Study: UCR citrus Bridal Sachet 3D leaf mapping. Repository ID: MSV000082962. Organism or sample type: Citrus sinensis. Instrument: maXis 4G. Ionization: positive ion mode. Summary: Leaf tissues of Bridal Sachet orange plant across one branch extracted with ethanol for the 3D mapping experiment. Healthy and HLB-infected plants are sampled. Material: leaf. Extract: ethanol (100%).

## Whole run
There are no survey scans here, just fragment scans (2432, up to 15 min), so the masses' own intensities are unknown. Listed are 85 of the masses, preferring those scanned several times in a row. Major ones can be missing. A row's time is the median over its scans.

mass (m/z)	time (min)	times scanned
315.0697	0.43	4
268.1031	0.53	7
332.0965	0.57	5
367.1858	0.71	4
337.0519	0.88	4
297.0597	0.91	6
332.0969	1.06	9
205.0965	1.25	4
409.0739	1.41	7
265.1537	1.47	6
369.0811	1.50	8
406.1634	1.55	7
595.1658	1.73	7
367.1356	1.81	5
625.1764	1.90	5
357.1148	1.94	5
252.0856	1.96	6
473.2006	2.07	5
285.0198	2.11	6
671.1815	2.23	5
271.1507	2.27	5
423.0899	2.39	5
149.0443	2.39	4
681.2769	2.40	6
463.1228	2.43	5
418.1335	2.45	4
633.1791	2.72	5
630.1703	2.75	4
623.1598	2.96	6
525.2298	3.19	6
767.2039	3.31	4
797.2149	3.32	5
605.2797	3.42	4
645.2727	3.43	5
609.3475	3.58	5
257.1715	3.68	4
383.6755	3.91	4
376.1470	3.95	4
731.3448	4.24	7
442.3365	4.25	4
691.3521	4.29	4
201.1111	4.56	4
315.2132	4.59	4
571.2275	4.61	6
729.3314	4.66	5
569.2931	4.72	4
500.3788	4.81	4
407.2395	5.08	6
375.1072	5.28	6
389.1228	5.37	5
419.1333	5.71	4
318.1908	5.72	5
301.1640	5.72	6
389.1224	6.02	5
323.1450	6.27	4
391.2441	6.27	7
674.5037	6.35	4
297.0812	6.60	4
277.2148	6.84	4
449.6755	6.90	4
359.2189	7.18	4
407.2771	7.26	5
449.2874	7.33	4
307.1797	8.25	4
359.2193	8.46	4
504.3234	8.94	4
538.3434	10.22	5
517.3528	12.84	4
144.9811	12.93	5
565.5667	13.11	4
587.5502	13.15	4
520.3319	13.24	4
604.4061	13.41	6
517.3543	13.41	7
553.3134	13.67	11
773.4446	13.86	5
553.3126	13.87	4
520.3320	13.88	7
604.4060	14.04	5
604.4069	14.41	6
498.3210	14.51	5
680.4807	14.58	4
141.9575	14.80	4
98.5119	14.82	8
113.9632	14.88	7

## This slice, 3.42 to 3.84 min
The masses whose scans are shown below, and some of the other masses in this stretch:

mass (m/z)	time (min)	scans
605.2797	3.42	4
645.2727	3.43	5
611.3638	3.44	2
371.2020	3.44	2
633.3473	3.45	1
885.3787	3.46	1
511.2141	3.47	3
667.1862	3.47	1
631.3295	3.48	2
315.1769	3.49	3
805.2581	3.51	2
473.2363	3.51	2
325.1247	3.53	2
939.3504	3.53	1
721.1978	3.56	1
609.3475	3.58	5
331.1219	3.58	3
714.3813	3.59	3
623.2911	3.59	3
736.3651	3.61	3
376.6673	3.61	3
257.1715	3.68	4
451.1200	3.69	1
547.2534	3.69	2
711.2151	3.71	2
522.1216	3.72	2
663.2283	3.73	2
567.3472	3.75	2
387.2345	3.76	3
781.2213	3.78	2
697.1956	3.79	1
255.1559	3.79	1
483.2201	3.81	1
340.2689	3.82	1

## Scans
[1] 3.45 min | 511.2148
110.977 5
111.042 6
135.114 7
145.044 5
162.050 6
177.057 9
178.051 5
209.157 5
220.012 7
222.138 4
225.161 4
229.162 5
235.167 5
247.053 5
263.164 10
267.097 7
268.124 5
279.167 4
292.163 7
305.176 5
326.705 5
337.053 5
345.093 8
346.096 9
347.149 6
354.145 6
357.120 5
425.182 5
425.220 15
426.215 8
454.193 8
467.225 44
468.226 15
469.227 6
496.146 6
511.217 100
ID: Tentative composition C23H36NaO11+. A better scan would help confirm this.
Peak formulas, by exact mass: 467.225 C22H36NaO9+ | 425.182 C21H29O9+ | 357.120 C16H21O9+ | 337.053 C13H14NaO9+ | 305.176 C18H25O4+ | 263.164 C16H23O3+ | 111.042 C4H8NaO2+

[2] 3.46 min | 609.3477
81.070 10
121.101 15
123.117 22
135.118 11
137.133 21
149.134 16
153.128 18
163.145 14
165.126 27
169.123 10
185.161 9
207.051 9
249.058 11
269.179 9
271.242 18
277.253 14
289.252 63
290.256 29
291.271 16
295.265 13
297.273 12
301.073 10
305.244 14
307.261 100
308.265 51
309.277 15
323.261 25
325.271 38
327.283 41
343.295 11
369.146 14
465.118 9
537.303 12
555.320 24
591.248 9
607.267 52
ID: Small ions: 169.123 C10H17O2+, 153.128 C10H17O+, 137.133 C10H17+, 135.118 C10H15+, 123.117 C9H15+, 121.101 C9H13+, 81.070 C6H9+.

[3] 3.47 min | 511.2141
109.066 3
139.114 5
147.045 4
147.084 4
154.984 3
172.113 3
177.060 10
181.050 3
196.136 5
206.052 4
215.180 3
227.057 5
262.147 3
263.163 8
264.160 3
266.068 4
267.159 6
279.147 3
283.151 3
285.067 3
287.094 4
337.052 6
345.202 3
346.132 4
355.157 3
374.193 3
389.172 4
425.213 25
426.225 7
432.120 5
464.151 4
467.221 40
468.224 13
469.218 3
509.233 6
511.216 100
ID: Tentative composition C23H36NaO11+.
Peak formulas, by exact mass: 511.216 C23H36NaO11+ precursor | 467.221 C22H36NaO9+ | 425.213 C20H34NaO8+ | 355.157 C14H27O10+ | 337.052 C13H14NaO9+ | 287.094 C9H19O10+ | 267.159 C15H23O4+ | 263.163 C16H23O3+ | 215.180 C16H23+ | 181.050 C9H9O4+ | 147.045 C9H7O2+ | 109.066 C7H9O+

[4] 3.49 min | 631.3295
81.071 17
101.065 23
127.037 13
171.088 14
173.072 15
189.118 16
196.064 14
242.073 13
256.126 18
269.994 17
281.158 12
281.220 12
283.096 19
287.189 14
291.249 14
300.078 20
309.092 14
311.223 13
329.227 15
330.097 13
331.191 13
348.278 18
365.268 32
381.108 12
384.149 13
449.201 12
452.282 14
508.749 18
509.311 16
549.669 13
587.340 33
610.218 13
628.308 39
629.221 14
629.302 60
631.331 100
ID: Mass differences fit CO2 to 587.340.

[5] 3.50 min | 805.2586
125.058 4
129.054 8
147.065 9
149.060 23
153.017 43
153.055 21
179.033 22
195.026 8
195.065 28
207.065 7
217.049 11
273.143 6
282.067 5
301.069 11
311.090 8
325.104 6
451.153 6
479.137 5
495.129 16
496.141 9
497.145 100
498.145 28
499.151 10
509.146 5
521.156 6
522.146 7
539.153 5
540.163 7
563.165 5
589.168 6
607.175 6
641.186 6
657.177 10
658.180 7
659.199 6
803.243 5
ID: Tentative composition C38H45O19+.
Peak formulas, by exact mass: 659.199 C32H35O15+ | 657.177 C32H33O15+ | 607.175 C32H31O12+ | 539.153 C28H27O11+ | 479.137 C19H27O14+ | 325.104 C19H17O5+ | 311.090 C18H15O5+ | 301.069 C16H13O6+ | 217.049 C12H9O4+ | 207.065 C11H11O4+ | 195.065 C10H11O4+ | 179.033 C9H7O4+ | 153.055 C8H9O3+ | 153.017 C7H5O4+ | 149.060 C9H9O2+ | 147.065 C6H11O4+ | 129.054 C6H9O3+ | 125.058 C7H9O2+

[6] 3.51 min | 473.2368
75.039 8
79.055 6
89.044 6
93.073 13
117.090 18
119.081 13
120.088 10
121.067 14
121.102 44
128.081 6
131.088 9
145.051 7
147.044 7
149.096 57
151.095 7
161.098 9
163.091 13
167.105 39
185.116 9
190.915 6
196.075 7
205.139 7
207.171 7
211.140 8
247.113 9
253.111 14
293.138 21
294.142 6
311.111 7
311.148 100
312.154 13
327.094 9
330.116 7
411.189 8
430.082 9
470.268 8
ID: Tentative composition C23H37O10+.
Peak formulas, by exact mass: 311.148 C16H23O6+ | 311.111 C15H19O7+ | 293.138 C16H21O5+ | 247.113 C18H15O+ | 185.116 C10H17O3+ | 167.105 C10H15O2+ | 151.095 C6H15O4+ | 149.096 C10H13O+ | 147.044 C9H7O2+ | 121.102 C9H13+ | 117.090 C6H13O2+ | 79.055 C6H7+

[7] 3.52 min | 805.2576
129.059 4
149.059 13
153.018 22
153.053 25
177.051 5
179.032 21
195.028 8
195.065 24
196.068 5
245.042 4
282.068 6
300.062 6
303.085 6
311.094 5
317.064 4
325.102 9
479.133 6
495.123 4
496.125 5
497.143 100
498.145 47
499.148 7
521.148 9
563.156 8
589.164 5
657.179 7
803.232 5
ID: Tentative composition C38H45O19+.
Peak formulas, by exact mass: 657.179 C32H33O15+ | 589.164 C21H33O19+ | 521.148 C21H29O15+ | 495.123 C26H23O10+ | 317.064 C16H13O7+ | 311.094 C11H19O10+ | 303.085 C16H15O6+ | 245.042 C13H9O5+ | 195.065 C10H11O4+ | 195.028 C9H7O5+ | 179.032 C9H7O4+ | 153.053 C8H9O3+ | 153.018 C7H5O4+ | 149.059 C9H9O2+

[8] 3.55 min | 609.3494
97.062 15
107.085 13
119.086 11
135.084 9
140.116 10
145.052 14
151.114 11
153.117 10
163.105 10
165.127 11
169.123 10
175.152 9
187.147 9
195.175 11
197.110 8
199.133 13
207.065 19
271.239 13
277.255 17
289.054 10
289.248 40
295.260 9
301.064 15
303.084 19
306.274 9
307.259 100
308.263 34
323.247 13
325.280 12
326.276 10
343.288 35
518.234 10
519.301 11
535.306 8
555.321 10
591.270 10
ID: Small ions: 169.123 C10H17O2+, 119.086 C9H11+.

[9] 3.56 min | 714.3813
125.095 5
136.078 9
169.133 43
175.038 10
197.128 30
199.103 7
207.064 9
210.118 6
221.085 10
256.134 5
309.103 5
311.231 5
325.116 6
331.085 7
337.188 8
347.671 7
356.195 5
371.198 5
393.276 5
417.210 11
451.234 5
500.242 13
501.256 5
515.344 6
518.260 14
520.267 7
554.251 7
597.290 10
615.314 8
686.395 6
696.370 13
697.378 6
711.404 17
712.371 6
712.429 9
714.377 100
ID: Ion C35H52N7O9+, likely [M+H]+ of C35H51N7O9; structure open. Class: Carboxylic acids and derivatives. A better scan would help confirm this.
Possible structures for C35H51N7O9 [M+H]+ (probability): CC(C)C1NC(=O)C2CCCN2C(=O)C(C(C)C)NC(=O)C2CCCN2C(=O)C(C(C)O)NC(=O)CNC(=O)C(Cc2ccc(O)cc2)NC1=O (in silico), p=19% | something else, p=81%
Peak formulas, by exact mass: 696.370 C35H50N7O8+ | 615.314 C30H43N6O8+ | 597.290 C31H41N4O8+ | 311.231 C17H31N2O3+ | 210.118 C5H16N5O4+ | 199.103 C4H15N4O5+ | 197.128 C10H17N2O2+ | 175.038 C10H7O3+ | 169.133 C9H17N2O+ | 125.095 C8H13O+

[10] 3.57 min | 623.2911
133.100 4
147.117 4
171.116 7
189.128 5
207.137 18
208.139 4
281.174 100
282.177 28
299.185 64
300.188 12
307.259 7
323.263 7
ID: Mass differences fit C12H20O10 to 299.185. Small ions: 171.116 C13H15+.

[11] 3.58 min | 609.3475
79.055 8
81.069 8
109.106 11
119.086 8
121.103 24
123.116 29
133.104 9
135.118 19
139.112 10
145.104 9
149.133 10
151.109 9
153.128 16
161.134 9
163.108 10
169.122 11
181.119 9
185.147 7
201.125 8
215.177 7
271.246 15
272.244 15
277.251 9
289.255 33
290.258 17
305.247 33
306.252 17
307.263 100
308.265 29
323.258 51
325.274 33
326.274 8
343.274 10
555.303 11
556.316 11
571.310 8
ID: Small ions: 153.128 C10H17O+, 149.133 C11H17+, 139.112 C9H15O+, 135.118 C10H15+, 119.086 C9H11+, 79.055 C6H7+.

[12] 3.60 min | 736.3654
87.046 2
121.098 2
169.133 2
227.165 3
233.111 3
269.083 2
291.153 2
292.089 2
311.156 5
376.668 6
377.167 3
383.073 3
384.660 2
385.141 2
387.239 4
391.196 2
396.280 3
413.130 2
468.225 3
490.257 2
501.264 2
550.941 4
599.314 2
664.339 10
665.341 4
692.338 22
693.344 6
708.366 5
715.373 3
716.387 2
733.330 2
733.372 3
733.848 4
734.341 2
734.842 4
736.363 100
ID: Comes out with scan 9, and the two masses fit one molecule, C35H51N7O9, as [M+H]+ there and [M+Na]+ here. The ion is then C35H51N7NaO9+.

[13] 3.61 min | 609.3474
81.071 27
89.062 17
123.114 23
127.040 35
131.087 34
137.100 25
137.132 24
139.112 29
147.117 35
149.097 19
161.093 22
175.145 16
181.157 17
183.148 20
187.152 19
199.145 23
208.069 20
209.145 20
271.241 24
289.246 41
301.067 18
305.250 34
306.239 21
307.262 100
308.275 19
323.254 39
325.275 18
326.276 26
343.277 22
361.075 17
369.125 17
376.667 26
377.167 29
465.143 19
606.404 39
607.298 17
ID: Small ions: 147.117 C11H15+, 137.132 C10H17+, 81.071 C6H9+.

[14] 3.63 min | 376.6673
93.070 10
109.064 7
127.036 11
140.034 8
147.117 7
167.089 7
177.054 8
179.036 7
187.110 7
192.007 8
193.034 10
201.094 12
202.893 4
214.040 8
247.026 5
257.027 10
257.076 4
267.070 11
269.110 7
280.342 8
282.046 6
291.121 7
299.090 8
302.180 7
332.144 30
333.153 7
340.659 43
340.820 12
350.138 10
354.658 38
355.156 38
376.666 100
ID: Small ions: 147.117 C11H15+, 140.034 C6H6NO3+, 93.070 C7H9+.

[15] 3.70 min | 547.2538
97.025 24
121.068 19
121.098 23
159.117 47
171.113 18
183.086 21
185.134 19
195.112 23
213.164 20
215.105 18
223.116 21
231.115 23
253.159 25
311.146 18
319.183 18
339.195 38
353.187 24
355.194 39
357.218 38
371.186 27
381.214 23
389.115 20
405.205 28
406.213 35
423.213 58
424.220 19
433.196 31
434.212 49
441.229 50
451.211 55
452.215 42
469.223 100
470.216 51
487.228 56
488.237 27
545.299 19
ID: Tentative composition C29H39O10+.
Peak formulas, by exact mass: 487.228 C27H35O8+ | 469.223 C27H33O7+ | 451.211 C27H31O6+ | 441.229 C26H33O6+ | 433.196 C27H29O5+ | 423.213 C26H31O5+ | 405.205 C26H29O4+ | 381.214 C17H33O9+ | 371.186 C22H27O5+ | 357.218 C26H29O+ | 355.194 C15H31O9+ | 353.187 C26H25O+ | 339.195 C22H27O3+ | 311.146 C16H23O6+ | 253.159 C18H21O+ | 231.115 C18H15+ | 223.116 C9H19O6+ | 215.105 C14H15O2+ | 213.164 C16H21+ | 183.086 C6H15O6+ | 159.117 C12H15+

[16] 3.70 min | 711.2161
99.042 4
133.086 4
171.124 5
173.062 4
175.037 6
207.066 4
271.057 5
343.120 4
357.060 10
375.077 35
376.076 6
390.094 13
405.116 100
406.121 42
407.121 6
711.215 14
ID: Ion C32H39O18+, likely [M+H]+ of C32H38O18; structure open.
Peak formulas, by exact mass: 711.215 C32H39O18+ precursor | 405.116 C20H21O9+ | 357.060 C18H13O8+ | 343.120 C12H23O11+ | 271.057 C15H11O5+ | 207.066 C11H11O4+ | 175.037 C10H7O3+ | 133.086 C6H13O3+

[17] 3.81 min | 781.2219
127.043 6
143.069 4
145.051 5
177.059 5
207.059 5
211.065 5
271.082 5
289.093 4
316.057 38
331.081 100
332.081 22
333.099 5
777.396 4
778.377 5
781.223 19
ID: Tentative composition C35H41O20+.
Peak formulas, by exact mass: 781.223 C35H41O20+ precursor | 331.081 C17H15O7+ | 289.093 C12H17O8+ | 271.082 C12H15O7+ | 143.069 C7H11O3+

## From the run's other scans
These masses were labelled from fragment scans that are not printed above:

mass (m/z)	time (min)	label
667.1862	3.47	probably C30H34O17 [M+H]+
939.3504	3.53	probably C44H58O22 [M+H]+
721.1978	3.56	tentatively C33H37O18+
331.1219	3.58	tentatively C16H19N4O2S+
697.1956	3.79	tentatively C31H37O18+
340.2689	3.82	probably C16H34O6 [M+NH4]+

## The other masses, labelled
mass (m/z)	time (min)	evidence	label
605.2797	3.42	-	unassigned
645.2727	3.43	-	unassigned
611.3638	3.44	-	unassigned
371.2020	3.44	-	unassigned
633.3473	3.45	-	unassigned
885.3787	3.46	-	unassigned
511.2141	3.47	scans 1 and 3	tentatively C23H36NaO11+
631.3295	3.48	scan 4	unassigned
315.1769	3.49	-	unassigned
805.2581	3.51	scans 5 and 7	tentatively C38H45O19+
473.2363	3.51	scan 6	tentatively C23H37O10+
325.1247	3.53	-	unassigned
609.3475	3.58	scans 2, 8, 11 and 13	unassigned
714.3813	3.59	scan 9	probably C35H51N7O9 [M+H]+
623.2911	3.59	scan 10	unassigned
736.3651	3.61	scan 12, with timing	probably [M+Na]+ of the molecule that gives 714.3813 (C35H51N7O9)
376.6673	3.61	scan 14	unassigned
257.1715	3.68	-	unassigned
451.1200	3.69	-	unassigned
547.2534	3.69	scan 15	tentatively C29H39O10+
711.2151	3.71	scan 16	probably C32H38O18 [M+H]+
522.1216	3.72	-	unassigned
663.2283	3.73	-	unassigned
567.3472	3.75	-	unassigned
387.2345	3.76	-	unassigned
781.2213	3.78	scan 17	tentatively C35H41O20+
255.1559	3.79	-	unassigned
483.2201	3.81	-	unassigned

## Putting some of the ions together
- At 3.59 min, 2 masses probably come from one molecule, C35H51N7O9: 714.3813 [M+H]+ and 736.3651 [M+Na]+.